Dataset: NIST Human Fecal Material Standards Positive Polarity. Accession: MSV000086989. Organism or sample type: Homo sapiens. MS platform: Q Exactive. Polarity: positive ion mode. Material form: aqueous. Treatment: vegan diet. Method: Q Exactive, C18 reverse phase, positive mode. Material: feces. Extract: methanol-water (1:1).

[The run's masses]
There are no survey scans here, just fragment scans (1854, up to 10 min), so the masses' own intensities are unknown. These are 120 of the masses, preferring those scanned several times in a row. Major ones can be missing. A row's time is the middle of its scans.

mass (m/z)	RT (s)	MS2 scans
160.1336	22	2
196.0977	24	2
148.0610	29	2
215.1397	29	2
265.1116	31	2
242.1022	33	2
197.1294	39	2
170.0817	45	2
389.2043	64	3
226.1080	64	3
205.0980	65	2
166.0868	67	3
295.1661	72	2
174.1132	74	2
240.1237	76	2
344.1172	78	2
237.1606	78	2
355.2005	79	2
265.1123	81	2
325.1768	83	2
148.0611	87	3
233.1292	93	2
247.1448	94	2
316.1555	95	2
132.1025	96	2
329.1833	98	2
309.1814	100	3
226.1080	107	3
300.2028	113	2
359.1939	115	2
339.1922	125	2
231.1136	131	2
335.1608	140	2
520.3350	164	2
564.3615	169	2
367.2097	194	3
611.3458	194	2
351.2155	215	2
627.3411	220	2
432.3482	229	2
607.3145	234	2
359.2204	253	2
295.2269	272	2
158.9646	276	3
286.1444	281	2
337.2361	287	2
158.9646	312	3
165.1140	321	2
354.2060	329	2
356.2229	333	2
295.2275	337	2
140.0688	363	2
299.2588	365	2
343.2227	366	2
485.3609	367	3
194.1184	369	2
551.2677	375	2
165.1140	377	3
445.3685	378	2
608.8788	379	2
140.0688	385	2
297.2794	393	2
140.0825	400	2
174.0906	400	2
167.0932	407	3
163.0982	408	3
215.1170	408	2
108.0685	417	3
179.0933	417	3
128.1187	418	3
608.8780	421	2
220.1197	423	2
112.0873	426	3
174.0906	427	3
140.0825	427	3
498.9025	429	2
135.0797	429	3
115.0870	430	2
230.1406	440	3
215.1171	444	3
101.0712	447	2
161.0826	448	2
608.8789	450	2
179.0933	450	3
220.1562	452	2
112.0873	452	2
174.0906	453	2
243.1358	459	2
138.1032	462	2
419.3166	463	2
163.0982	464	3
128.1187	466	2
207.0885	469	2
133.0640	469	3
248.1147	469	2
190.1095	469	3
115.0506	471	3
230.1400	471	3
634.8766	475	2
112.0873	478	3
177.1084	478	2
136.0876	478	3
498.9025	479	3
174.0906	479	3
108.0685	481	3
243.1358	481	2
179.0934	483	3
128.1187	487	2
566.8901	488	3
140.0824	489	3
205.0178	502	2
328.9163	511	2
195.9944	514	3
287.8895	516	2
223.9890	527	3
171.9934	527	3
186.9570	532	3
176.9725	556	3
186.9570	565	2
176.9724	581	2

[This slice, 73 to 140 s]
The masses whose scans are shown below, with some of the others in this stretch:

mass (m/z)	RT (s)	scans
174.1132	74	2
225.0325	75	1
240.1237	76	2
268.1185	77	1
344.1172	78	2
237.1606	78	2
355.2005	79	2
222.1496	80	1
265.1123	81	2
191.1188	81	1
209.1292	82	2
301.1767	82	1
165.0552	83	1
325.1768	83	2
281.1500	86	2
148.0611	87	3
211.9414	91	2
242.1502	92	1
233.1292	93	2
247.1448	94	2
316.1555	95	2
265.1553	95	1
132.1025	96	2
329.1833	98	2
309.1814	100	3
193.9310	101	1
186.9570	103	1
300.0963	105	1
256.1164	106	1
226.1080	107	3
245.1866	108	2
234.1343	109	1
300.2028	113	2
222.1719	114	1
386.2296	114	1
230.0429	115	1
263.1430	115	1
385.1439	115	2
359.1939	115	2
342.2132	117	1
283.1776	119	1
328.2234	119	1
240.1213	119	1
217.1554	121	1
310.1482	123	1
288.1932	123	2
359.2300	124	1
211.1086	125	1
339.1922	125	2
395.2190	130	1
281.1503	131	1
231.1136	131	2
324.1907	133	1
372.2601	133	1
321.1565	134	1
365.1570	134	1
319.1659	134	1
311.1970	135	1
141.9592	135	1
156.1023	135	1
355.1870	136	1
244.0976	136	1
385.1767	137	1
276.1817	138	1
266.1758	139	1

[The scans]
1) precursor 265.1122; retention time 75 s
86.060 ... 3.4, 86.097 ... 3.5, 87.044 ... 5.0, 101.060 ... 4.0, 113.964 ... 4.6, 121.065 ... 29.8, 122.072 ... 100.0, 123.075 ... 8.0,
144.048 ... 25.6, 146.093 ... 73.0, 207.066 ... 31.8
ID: Tentative composition C12H17N4OS+. Class: Diazines.
Peaks: 121.065 = C8H9O+ (loss of C4H8N4S); 122.072 = C6H8N3+ (loss of C6H9NOS); 144.048 = C6H10NOS+ (loss of C6H7N3)

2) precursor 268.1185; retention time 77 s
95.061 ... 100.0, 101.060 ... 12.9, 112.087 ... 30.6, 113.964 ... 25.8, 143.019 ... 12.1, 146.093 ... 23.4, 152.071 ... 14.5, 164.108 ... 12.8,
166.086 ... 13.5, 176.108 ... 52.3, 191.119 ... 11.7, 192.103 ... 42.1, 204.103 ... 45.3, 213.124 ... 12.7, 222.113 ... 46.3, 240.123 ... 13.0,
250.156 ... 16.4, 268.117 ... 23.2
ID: Tentative composition C13H18NO5+. This scan alone may not settle the call.
Peaks: 101.060 = C5H9O2+ (loss of C8H9NO3); 152.071 = C8H10NO2+ (loss of C5H8O3); 164.108 = C10H14NO+ (loss of C3H4O4); 166.086 = C9H12NO2+ (loss of C4H6O3); 176.108 = C11H14NO+ (loss of C2H4O4); 192.103 = C11H14NO2+ (loss of C2H4O3); 204.103 = C12H14NO2+ (loss of CH2O2 + H2O); 222.113 = C12H16NO3+ (loss of CH2O2); 240.123 = C12H18NO4+ (loss of CO); 268.117 = precursor

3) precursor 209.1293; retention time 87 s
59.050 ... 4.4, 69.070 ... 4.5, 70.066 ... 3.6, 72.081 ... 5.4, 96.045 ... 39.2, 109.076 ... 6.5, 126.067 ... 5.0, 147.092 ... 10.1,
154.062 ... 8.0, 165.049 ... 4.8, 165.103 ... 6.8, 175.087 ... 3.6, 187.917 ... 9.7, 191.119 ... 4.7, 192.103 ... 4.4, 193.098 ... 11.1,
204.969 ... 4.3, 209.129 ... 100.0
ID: Tentative composition C11H17N2O2+.
Peaks: 59.050 = C3H7O+ (loss of C8H10N2O); 69.070 = C5H9+ (loss of C6H8N2O2); 70.066 = C4H8N+ (loss of C7H9NO2); 72.081 = C4H10N+ (loss of C7H7NO2); 96.045 = C5H6NO+ (loss of C6H11NO); 109.076 = C6H9N2+ (loss of C5H8O2); 147.092 = C9H11N2+ (loss of C2H6O2); 165.103 = C9H13N2O+ (loss of C2H4O); 175.087 = C10H11N2O+; 191.119 = C11H15N2O+ (loss of H2O); 192.103 = C11H14NO2+ (loss of NH3); 193.098 = C10H13N2O2+ (loss of CH4); 209.129 = precursor

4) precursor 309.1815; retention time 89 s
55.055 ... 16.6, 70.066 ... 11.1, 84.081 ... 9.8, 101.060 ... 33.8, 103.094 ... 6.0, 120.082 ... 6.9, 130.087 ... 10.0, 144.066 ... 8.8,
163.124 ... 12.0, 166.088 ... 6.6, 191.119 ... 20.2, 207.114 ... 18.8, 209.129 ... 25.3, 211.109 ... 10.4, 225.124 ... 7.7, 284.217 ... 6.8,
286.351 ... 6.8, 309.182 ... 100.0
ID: Tentative composition C16H25N2O4+.
Peaks: 55.055 = C4H7+; 70.066 = C4H8N+; 84.081 = C5H10N+; 101.060 = C5H9O2+; 120.082 = C8H10N+ (loss of C8H15NO4); 130.087 = C6H12NO2+ (loss of C10H13NO2); 144.066 = C6H10NO3+ (loss of C10H15NO); 163.124 = C10H15N2+ (loss of C6H10O4); 166.088 = C9H12NO2+ (loss of C7H13NO2); 191.119 = C11H15N2O+ (loss of C5H10O3); 207.114 = C11H15N2O2+ (loss of C5H10O2); 209.129 = C11H17N2O2+ (loss of C5H8O2); 211.109 = C10H15N2O3+ (loss of C6H10O); 225.124 = C11H17N2O3+ (loss of C5H8O); 309.182 = precursor

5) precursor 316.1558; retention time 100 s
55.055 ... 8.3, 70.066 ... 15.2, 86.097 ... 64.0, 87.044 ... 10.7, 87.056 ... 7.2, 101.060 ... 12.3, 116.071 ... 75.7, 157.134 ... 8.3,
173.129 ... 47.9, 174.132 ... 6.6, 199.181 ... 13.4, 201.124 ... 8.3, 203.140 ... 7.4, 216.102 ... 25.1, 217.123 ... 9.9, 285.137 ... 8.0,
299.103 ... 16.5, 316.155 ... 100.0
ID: Tentative composition C18H22NO4+. This scan alone may not settle the call.
Peaks: 55.055 = C4H7+; 70.066 = C4H8N+; 86.097 = C5H12N+; 87.044 = C4H7O2+; 101.060 = C5H9O2+; 116.071 = C5H10NO2+; 216.102 = C13H14NO2+ (loss of C5H8O2); 217.123 = C14H17O2+ (loss of C4H5NO2); 285.137 = C17H19NO3+•; 316.155 = precursor

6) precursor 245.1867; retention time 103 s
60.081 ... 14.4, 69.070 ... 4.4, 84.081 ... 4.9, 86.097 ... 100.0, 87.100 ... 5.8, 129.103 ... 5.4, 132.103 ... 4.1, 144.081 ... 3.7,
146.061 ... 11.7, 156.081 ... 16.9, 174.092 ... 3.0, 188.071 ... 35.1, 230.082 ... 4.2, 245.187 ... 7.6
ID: Likely Leucylleucine, CC(C)CC(N)C(=O)NC(CC(C)C)C(=O)O or a close isomer (C12H24N2O3, [M+H]+). Class: Carboxylic acids and derivatives.
Peaks: 60.081 = C3H10N+ (loss of C9H15NO3); 69.070 = C5H9+ (loss of C7H16N2O3); 84.081 = C5H10N+ (loss of C7H15NO3); 86.097 = C5H12N+ (loss of C7H13NO3); 129.103 = C6H13N2O+ (loss of C6H12O2); 132.103 = C6H14NO2+ (loss of C6H11NO); 245.187 = precursor

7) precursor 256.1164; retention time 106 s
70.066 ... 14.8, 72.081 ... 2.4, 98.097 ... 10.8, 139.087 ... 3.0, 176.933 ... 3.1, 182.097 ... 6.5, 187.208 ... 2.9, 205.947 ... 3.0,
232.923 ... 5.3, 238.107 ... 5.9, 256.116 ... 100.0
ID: Tentatively Methyl pantothenate, COC(=O)CCNC(=O)C(O)C(C)(C)CO (C10H19NO5, [M+Na]+). Class: Carboxylic acids and derivatives. This ion alone may not settle the call.
Peaks: 70.066 = C4H8N+ (loss of C6H11NaO5); 72.081 = C4H10N+ (loss of C6H9NaO5); 98.097 = C6H12N+ (loss of C4H7NaO5); 238.107 = C10H17NNaO4+ (loss of H2O); 256.116 = precursor

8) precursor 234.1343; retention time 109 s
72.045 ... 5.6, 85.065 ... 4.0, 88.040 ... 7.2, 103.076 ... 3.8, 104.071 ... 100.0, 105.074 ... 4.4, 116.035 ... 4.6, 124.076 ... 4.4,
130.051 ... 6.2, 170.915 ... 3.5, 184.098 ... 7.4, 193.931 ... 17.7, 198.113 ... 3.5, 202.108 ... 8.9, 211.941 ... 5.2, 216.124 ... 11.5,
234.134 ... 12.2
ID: Elutes with scan 7, and the two masses fit one molecule, C10H19NO5, as [M+Na]+ there and [M+H]+ here. Tentatively Methyl pantothenate, COC(=O)CCNC(=O)C(O)C(C)(C)CO (C10H19NO5, [M+H]+). Class: Carboxylic acids and derivatives.
Peaks: 72.045 = C3H6NO+ (loss of C7H14O4); 85.065 = C5H9O+ (loss of C5H11NO4); 88.040 = C3H6NO2+ (loss of C7H14O3); 104.071 = C4H10NO2+ (loss of C6H10O3); 116.035 = C4H6NO3+ (loss of C6H14O2); 124.076 = C7H10NO+; 130.051 = C5H8NO3+ (loss of C5H12O2); 184.098 = C9H14NO3+; 202.108 = C9H16NO4+ (loss of CH4O); 216.124 = C10H18NO4+ (loss of H2O); 234.134 = precursor
Structure candidates for C10H19NO5 [M+H]+, most likely first: Methyl pantothenate, COC(=O)CCNC(=O)C(O)C(C)(C)CO (0.64); not listed (0.36)

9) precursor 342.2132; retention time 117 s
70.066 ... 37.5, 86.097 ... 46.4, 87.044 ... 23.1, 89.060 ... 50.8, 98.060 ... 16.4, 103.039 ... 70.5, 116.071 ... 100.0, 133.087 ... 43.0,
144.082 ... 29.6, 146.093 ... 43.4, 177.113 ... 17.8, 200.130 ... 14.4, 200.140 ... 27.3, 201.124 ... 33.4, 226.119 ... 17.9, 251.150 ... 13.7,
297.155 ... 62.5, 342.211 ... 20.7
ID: Tentative composition C14H32NO8+. This spectrum alone may not be enough to confirm it.
Peaks: 87.044 = C4H7O2+; 89.060 = C4H9O2+; 103.039 = C4H7O3+; 133.087 = C6H13O3+; 177.113 = C8H17O4+ (loss of C6H15NO4); 251.150 = C11H23O6+ (loss of C3H9NO2); 297.155 = C12H25O8+ (loss of C2H7N); 342.211 = precursor

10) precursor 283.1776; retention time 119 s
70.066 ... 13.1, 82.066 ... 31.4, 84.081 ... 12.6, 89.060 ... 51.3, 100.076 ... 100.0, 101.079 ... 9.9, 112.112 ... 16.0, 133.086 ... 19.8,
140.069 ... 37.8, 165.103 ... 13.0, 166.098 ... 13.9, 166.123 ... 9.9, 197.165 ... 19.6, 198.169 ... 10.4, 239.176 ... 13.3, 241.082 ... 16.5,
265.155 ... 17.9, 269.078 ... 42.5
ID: Small ions: 166.123 C10H16NO+, 166.098 C8H12N3O+, 165.103 C9H13N2O+, 133.086 C6H13O3+, 112.112 C7H14N+, 100.076 C5H10NO+, 89.060 C4H9O2+, 84.081 C5H10N+, 82.066 C5H8N+, 70.066 C4H8N+. Often a marker: 133.086 (polyethylene glycol unit), 89.060 (polyethylene glycol unit); isomers are possible.

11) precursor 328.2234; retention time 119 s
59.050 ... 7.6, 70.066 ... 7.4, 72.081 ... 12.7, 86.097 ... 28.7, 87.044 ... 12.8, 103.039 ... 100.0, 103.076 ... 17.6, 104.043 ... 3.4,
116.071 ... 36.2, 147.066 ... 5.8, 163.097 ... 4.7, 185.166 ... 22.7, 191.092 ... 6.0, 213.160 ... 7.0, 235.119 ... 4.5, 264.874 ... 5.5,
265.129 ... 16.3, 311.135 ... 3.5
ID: [M+H]+ of C16H29N3O4; a weak lead is Ile-Val-Pro, CCC(C)C(N)C(=O)NC(C(=O)N1CCCC1C(=O)O)C(C)C or something close to it.
Peaks: 59.050 = C3H7O+; 70.066 = C4H8N+; 72.081 = C4H10N+; 86.097 = C5H12N+; 87.044 = C4H7O2+; 103.039 = C4H7O3+; 103.076 = C5H11O2+; 116.071 = C5H10NO2+; 147.066 = C6H11O4+ (loss of C10H19N3); 163.097 = C7H15O4+ (loss of C9H15N3); 185.166 = C10H21N2O+ (loss of C6H9NO3); 213.160 = C11H21N2O2+ (loss of C5H9NO2)

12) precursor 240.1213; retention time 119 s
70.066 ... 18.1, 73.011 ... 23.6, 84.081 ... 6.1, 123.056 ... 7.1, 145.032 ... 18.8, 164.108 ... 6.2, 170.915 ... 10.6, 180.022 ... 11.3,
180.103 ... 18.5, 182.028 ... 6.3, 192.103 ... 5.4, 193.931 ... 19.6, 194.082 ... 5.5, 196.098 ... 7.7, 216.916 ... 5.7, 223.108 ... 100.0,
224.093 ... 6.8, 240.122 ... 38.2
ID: Composition C10H19NNaO4+; not identified further. This ion alone may not settle the call. Much of the strong signal is not assigned to this ion.

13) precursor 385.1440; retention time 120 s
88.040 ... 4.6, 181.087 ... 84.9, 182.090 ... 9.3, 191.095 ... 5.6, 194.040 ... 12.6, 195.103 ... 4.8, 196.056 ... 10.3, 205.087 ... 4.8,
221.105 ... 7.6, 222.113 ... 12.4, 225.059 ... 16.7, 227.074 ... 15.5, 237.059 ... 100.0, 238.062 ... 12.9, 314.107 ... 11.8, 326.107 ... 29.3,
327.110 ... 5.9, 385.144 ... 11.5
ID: C17H25N2O6S+; most likely C17H24N2O6S as [M+H]+. No structure assigned.
Peaks: 88.040 = C3H6NO2+; 181.087 = C10H13O3+; 194.040 = C10H10O2S+•; 195.103 = C11H15O3+ (loss of C6H10N2O3S); 196.056 = C10H12O2S+•; 205.087 = C12H13O3+ (loss of C5H12N2O3S); 222.113 = C12H16NO3+ (loss of C5H9NO3S); 225.059 = C11H13O3S+ (loss of C6H12N2O3); 227.074 = C11H15O3S+ (loss of C6H10N2O3); 237.059 = C12H13O3S+ (loss of C5H12N2O3); 314.107 = C14H20NO5S+ (loss of C3H5NO); 326.107 = C15H20NO5S+ (loss of C2H5NO); 385.144 = precursor

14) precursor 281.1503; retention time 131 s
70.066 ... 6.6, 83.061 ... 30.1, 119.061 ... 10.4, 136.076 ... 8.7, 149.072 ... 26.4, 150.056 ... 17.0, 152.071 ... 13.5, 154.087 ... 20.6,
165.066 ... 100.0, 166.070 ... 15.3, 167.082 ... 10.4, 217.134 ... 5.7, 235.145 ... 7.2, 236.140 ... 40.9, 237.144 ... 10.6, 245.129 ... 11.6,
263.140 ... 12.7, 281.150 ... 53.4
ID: [M+H]+ of C14H20N2O4; a weak lead is CCC(C)C(N=Cc1c(CO)cnc(C)c1O)C(=O)O or something close to it.
Peaks: 70.066 = C4H8N+; 83.061 = C4H7N2+ (loss of C10H14O4); 119.061 = C7H7N2+ (loss of C7H14O4); 136.076 = C8H10NO+ (loss of C6H11NO3); 149.072 = C8H9N2O+ (loss of C6H12O3); 150.056 = C8H8NO2+ (loss of C6H13NO2); 152.071 = C8H10NO2+ (loss of C6H11NO2); 154.087 = C8H12NO2+ (loss of C6H9NO2); 165.066 = C8H9N2O2+ (loss of C6H12O2); 167.082 = C8H11N2O2+ (loss of C6H10O2); 217.134 = C13H17N2O+ (loss of CH2O2 + H2O); 235.145 = C13H19N2O2+ (loss of CH2O2); 245.129 = C14H17N2O2+ (loss of 2 H2O); 263.140 = C14H19N2O3+ (loss of H2O); 281.150 = precursor
Structure candidates for C14H20N2O4 [M+H]+, most likely first: CCC(C)C(N=Cc1c(CO)cnc(C)c1O)C(=O)O (0.35); Cc1ncc(CO)c(C=NC(CC(C)C)C(=O)O)c1O (0.13); Cc1ncc(CO)c(C=NCCCCCC(=O)O)c1O (0.04); not listed (0.48)

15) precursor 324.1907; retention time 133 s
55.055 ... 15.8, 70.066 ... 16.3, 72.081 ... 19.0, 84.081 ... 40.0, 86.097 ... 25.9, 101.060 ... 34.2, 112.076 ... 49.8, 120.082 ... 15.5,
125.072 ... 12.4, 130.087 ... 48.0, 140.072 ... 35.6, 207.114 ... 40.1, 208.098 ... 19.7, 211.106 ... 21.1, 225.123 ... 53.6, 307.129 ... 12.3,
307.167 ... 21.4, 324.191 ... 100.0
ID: Tentative composition C14H27N3NaO4+.
Peaks: 55.055 = C4H7+; 70.066 = C4H8N+; 72.081 = C4H10N+; 84.081 = C5H10N+; 86.097 = C5H12N+; 101.060 = C5H9O2+; 112.076 = C6H10NO+; 120.082 = C8H10N+; 125.072 = C6H9N2O+ (loss of C8H18NNaO3); 130.087 = C6H12NO2+ (loss of C8H15N2NaO2); 140.072 = C7H10NO2+ (loss of C7H17N2NaO2); 207.114 = C11H15N2O2+; 208.098 = C11H14NO3+; 211.106 = C8H16N2NaO3+ (loss of C6H11NO); 324.191 = precursor

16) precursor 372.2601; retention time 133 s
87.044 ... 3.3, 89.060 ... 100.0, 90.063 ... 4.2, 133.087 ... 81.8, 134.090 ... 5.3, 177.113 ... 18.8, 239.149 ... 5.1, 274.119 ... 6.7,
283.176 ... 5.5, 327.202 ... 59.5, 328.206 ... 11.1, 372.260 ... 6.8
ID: C16H38NO8+; most likely C16H34O8 as [M+NH4]+. No structure assigned. Class: Organooxygen compounds.
Peaks: 89.060 = C4H9O2+; 133.087 = C6H13O3+; 177.113 = C8H17O4+; 239.149 = C10H23O6+ (loss of C6H15NO2); 283.176 = C12H27O7+ (loss of C4H11NO); 327.202 = C14H31O8+ (loss of C2H7N); 372.260 = precursor

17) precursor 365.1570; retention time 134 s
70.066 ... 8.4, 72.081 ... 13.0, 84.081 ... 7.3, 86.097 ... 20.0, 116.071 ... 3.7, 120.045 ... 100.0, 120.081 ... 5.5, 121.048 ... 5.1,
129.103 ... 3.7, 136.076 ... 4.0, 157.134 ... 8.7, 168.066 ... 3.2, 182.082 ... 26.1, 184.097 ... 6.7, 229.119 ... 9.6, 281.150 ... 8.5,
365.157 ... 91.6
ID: Small ions: 157.134 C8H17N2O+, 120.081 C8H10N+, 86.097 C5H12N+, 84.081 C5H10N+, 72.081 C4H10N+, 70.066 C4H8N+. Often a marker: 86.097 (leucine or isoleucine immonium); isomers are possible.

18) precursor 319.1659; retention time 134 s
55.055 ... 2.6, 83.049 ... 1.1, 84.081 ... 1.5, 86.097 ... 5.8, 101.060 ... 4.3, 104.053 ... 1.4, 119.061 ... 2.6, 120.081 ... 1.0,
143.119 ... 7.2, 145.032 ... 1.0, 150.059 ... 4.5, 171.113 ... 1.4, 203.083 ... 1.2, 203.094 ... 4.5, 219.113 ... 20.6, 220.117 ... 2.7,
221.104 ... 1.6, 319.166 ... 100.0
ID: Tentative composition C17H23N2O4+.
Peaks: 55.055 = C4H7+; 83.049 = C5H7O+; 84.081 = C5H10N+; 86.097 = C5H12N+; 101.060 = C5H9O2+; 119.061 = C7H7N2+; 120.081 = C8H10N+ (loss of C9H13NO4); 143.119 = C7H15N2O+ (loss of C10H8O3); 171.113 = C8H15N2O2+ (loss of C9H8O2); 203.083 = C11H11N2O2+ (loss of C6H12O2); 219.113 = C12H15N2O2+ (loss of C5H8O2); 319.166 = precursor
Structure candidates for C17H23N2O4 [M]+, most likely first: O=C(O)CCCCn1c[n+](CCCCC(=O)O)c2ccccc21 (in silico) (0.15); not listed (0.85)

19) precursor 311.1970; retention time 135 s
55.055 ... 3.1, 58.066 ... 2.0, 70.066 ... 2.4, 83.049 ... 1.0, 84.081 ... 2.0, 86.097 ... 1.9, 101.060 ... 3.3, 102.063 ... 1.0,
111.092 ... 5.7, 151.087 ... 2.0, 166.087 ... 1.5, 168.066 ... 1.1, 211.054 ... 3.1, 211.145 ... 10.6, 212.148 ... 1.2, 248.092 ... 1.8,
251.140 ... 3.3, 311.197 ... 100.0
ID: Tentative composition C16H27N2O4+. This spectrum alone may not be enough to confirm it.
Peaks: 55.055 = C4H7+; 58.066 = C3H8N+; 70.066 = C4H8N+; 83.049 = C5H7O+; 84.081 = C5H10N+; 86.097 = C5H12N+; 101.060 = C5H9O2+; 111.092 = C6H11N2+; 151.087 = C8H11N2O+ (loss of C8H16O3); 166.087 = C9H12NO2+ (loss of C7H15NO2); 168.066 = C8H10NO3+ (loss of C8H17NO); 211.145 = C11H19N2O2+ (loss of C5H8O2); 251.140 = C13H19N2O3+ (loss of C3H8O); 311.197 = precursor

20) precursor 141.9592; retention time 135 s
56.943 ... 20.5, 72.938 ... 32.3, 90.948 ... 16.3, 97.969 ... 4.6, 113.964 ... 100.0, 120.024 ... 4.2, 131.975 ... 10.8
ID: Reads as inorganic or metal-containing ion.

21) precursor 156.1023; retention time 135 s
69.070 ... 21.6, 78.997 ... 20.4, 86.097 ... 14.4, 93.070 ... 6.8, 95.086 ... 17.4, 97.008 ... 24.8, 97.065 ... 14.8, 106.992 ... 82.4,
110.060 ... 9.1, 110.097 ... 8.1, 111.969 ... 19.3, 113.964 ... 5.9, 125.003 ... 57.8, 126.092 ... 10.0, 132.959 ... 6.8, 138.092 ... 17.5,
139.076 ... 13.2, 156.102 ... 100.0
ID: C8H14NO2+; most likely C8H13NO2 as [M+H]+. No structure assigned. Much of the strong signal is not assigned to this ion.

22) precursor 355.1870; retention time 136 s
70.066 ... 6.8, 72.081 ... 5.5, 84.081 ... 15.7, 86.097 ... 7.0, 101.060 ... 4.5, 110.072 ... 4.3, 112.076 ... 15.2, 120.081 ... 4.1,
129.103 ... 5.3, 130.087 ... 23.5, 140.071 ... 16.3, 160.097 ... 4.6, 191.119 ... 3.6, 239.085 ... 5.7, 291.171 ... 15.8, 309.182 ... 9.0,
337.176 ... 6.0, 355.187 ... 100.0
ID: Tentative composition C17H27N2O6+. This scan alone may not settle the call.
Peaks: 70.066 = C4H8N+; 72.081 = C4H10N+; 84.081 = C5H10N+; 86.097 = C5H12N+; 101.060 = C5H9O2+; 112.076 = C6H10NO+; 120.081 = C8H10N+; 129.103 = C6H13N2O+; 130.087 = C6H12NO2+; 140.071 = C7H10NO2+; 160.097 = C7H14NO3+ (loss of C10H13NO3); 191.119 = C11H15N2O+ (loss of C6H12O5); 291.171 = C16H23N2O3+ (loss of CH2O2 + H2O); 309.182 = C16H25N2O4+ (loss of CH2O2); 355.187 = precursor

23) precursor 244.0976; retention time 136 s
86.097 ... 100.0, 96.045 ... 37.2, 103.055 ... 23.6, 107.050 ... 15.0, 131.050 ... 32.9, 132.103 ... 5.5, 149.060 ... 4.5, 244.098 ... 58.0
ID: Tentative composition C14H14NO3+.
Peaks: 96.045 = C5H6NO+ (loss of C9H8O2); 103.055 = C8H7+ (loss of C6H7NO3); 107.050 = C7H7O+ (loss of C7H7NO2); 131.050 = C9H7O+ (loss of C5H7NO2); 149.060 = C9H9O2+ (loss of C5H5NO); 244.098 = precursor
Structure candidates for C14H14NO3 [M]+, most likely first: 2-(3-hydroxypyridin-1-ium-1-yl)-3-phenylpropanoate, O=C(O)C(Cc1ccccc1)[n+]1cccc(O)c1 (0.46); not listed (0.54)

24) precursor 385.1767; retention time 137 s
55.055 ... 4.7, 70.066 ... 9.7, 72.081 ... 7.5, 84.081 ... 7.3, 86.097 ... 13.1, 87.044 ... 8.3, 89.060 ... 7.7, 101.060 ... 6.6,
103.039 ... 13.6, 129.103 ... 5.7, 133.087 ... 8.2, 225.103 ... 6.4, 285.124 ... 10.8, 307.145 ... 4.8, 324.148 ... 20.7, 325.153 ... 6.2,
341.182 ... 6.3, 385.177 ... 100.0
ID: Tentative composition C21H25N2O5+.
Peaks: 55.055 = C4H7+; 70.066 = C4H8N+; 72.081 = C4H10N+; 84.081 = C5H10N+; 86.097 = C5H12N+; 87.044 = C4H7O2+; 101.060 = C5H9O2+; 103.039 = C4H7O3+; 129.103 = C6H13N2O+; 225.103 = C14H13N2O+ (loss of C7H12O4); 285.124 = C16H17N2O3+ (loss of C5H8O2); 307.145 = C19H19N2O2+ (loss of C2H6O3); 324.148 = C19H20N2O3+•; 385.177 = precursor

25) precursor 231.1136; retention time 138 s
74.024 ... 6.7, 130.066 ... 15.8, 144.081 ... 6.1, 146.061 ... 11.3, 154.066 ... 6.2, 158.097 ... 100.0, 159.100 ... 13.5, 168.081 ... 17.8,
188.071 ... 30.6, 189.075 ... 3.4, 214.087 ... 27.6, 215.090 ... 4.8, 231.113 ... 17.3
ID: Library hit: Tetrahydroharman-3-carboxylic acid; C13H14N2O2; [M+H]+; CC1NC(C(=O)O)Cc2c1[nH]c1ccccc21.
Peaks: 74.024 = C2H4NO2+ (loss of C11H11N); 130.066 = C9H8N+ indolylmethyl (quinolinium); 144.081 = C10H10N+ (loss of C3H5NO2); 146.061 = C9H8NO+ (loss of C4H7NO); 154.066 = C11H8N+ (loss of C2H7NO2); 158.097 = C11H12N+ (loss of C2H3NO2); 168.081 = C12H10N+ (loss of CH5NO2); 188.071 = C11H10NO2+ (loss of C2H5N); 214.087 = C13H12NO2+ (loss of NH3); 231.113 = precursor

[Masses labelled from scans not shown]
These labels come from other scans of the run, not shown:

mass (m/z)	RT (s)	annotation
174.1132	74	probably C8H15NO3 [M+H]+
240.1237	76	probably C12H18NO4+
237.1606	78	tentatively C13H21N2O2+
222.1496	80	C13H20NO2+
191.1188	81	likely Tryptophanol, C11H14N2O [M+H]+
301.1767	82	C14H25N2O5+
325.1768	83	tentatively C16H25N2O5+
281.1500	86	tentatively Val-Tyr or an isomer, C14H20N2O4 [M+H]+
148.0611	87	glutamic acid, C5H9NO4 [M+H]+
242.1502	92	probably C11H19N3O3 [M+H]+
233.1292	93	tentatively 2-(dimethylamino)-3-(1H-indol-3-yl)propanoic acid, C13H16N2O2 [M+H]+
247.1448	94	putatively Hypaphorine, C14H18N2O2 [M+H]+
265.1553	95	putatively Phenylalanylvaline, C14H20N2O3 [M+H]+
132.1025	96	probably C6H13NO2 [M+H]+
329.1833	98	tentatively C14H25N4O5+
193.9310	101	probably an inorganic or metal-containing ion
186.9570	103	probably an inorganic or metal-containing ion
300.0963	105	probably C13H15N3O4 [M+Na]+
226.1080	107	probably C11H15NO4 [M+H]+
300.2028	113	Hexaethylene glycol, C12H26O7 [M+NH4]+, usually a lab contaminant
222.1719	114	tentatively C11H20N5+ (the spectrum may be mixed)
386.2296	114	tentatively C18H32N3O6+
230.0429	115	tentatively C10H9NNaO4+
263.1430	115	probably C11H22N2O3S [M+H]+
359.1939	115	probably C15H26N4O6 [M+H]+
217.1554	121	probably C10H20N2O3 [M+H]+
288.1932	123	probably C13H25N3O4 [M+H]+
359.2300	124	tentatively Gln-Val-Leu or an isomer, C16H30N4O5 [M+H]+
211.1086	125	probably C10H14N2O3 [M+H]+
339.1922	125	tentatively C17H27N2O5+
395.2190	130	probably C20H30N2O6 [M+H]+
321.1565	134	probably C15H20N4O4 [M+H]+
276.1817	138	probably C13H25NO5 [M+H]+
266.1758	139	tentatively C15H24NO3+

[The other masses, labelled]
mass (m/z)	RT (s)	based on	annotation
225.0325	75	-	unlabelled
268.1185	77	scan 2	tentatively C13H18NO5+
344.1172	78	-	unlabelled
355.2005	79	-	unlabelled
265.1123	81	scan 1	tentatively C12H17N4OS+
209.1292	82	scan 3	tentatively C11H17N2O2+
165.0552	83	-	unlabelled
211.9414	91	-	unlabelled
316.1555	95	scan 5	tentatively C18H22NO4+
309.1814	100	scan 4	tentatively C16H25N2O4+
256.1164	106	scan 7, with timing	probably [M+Na]+ of the molecule that gives 234.1343 (tentatively Methyl pantothenate)
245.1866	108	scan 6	likely Leucylleucine or an isomer, C12H24N2O3 [M+H]+
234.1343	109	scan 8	tentatively Methyl pantothenate, C10H19NO5 [M+H]+
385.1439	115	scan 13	probably C17H24N2O6S [M+H]+
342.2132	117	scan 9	tentatively C14H32NO8+
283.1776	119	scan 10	unlabelled
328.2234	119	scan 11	tentatively Ile-Val-Pro or an isomer, C16H29N3O4 [M+H]+
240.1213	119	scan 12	probably C10H19NNaO4+ (the spectrum may be mixed)
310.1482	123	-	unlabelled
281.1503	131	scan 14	tentatively CCC(C)C(N=Cc1c(CO)cnc(C)c1O)C(=O)O or an isomer, C14H20N2O4 [M+H]+
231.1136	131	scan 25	putatively Tetrahydroharman-3-carboxylic acid, C13H14N2O2 [M+H]+
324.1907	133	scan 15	tentatively C14H27N3NaO4+
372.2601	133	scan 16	probably C16H34O8 [M+NH4]+, in a PEG-type series, so probably a contaminant
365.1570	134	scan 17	unlabelled
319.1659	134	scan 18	tentatively C17H23N2O4+
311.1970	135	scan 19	tentatively C16H27N2O4+
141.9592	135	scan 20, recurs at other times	probably an inorganic or metal-containing ion (perhaps background, or a peak's tail)
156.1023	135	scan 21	probably C8H13NO2 [M+H]+ (the spectrum may be mixed)
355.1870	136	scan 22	tentatively C17H27N2O6+
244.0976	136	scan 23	tentatively C14H14NO3+
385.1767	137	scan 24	tentatively C21H25N2O5+

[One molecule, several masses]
- At 109 s, 2 masses probably come from one molecule, tentatively Methyl pantothenate (C10H19NO5): 234.1343 [M+H]+ and 256.1164 [M+Na]+.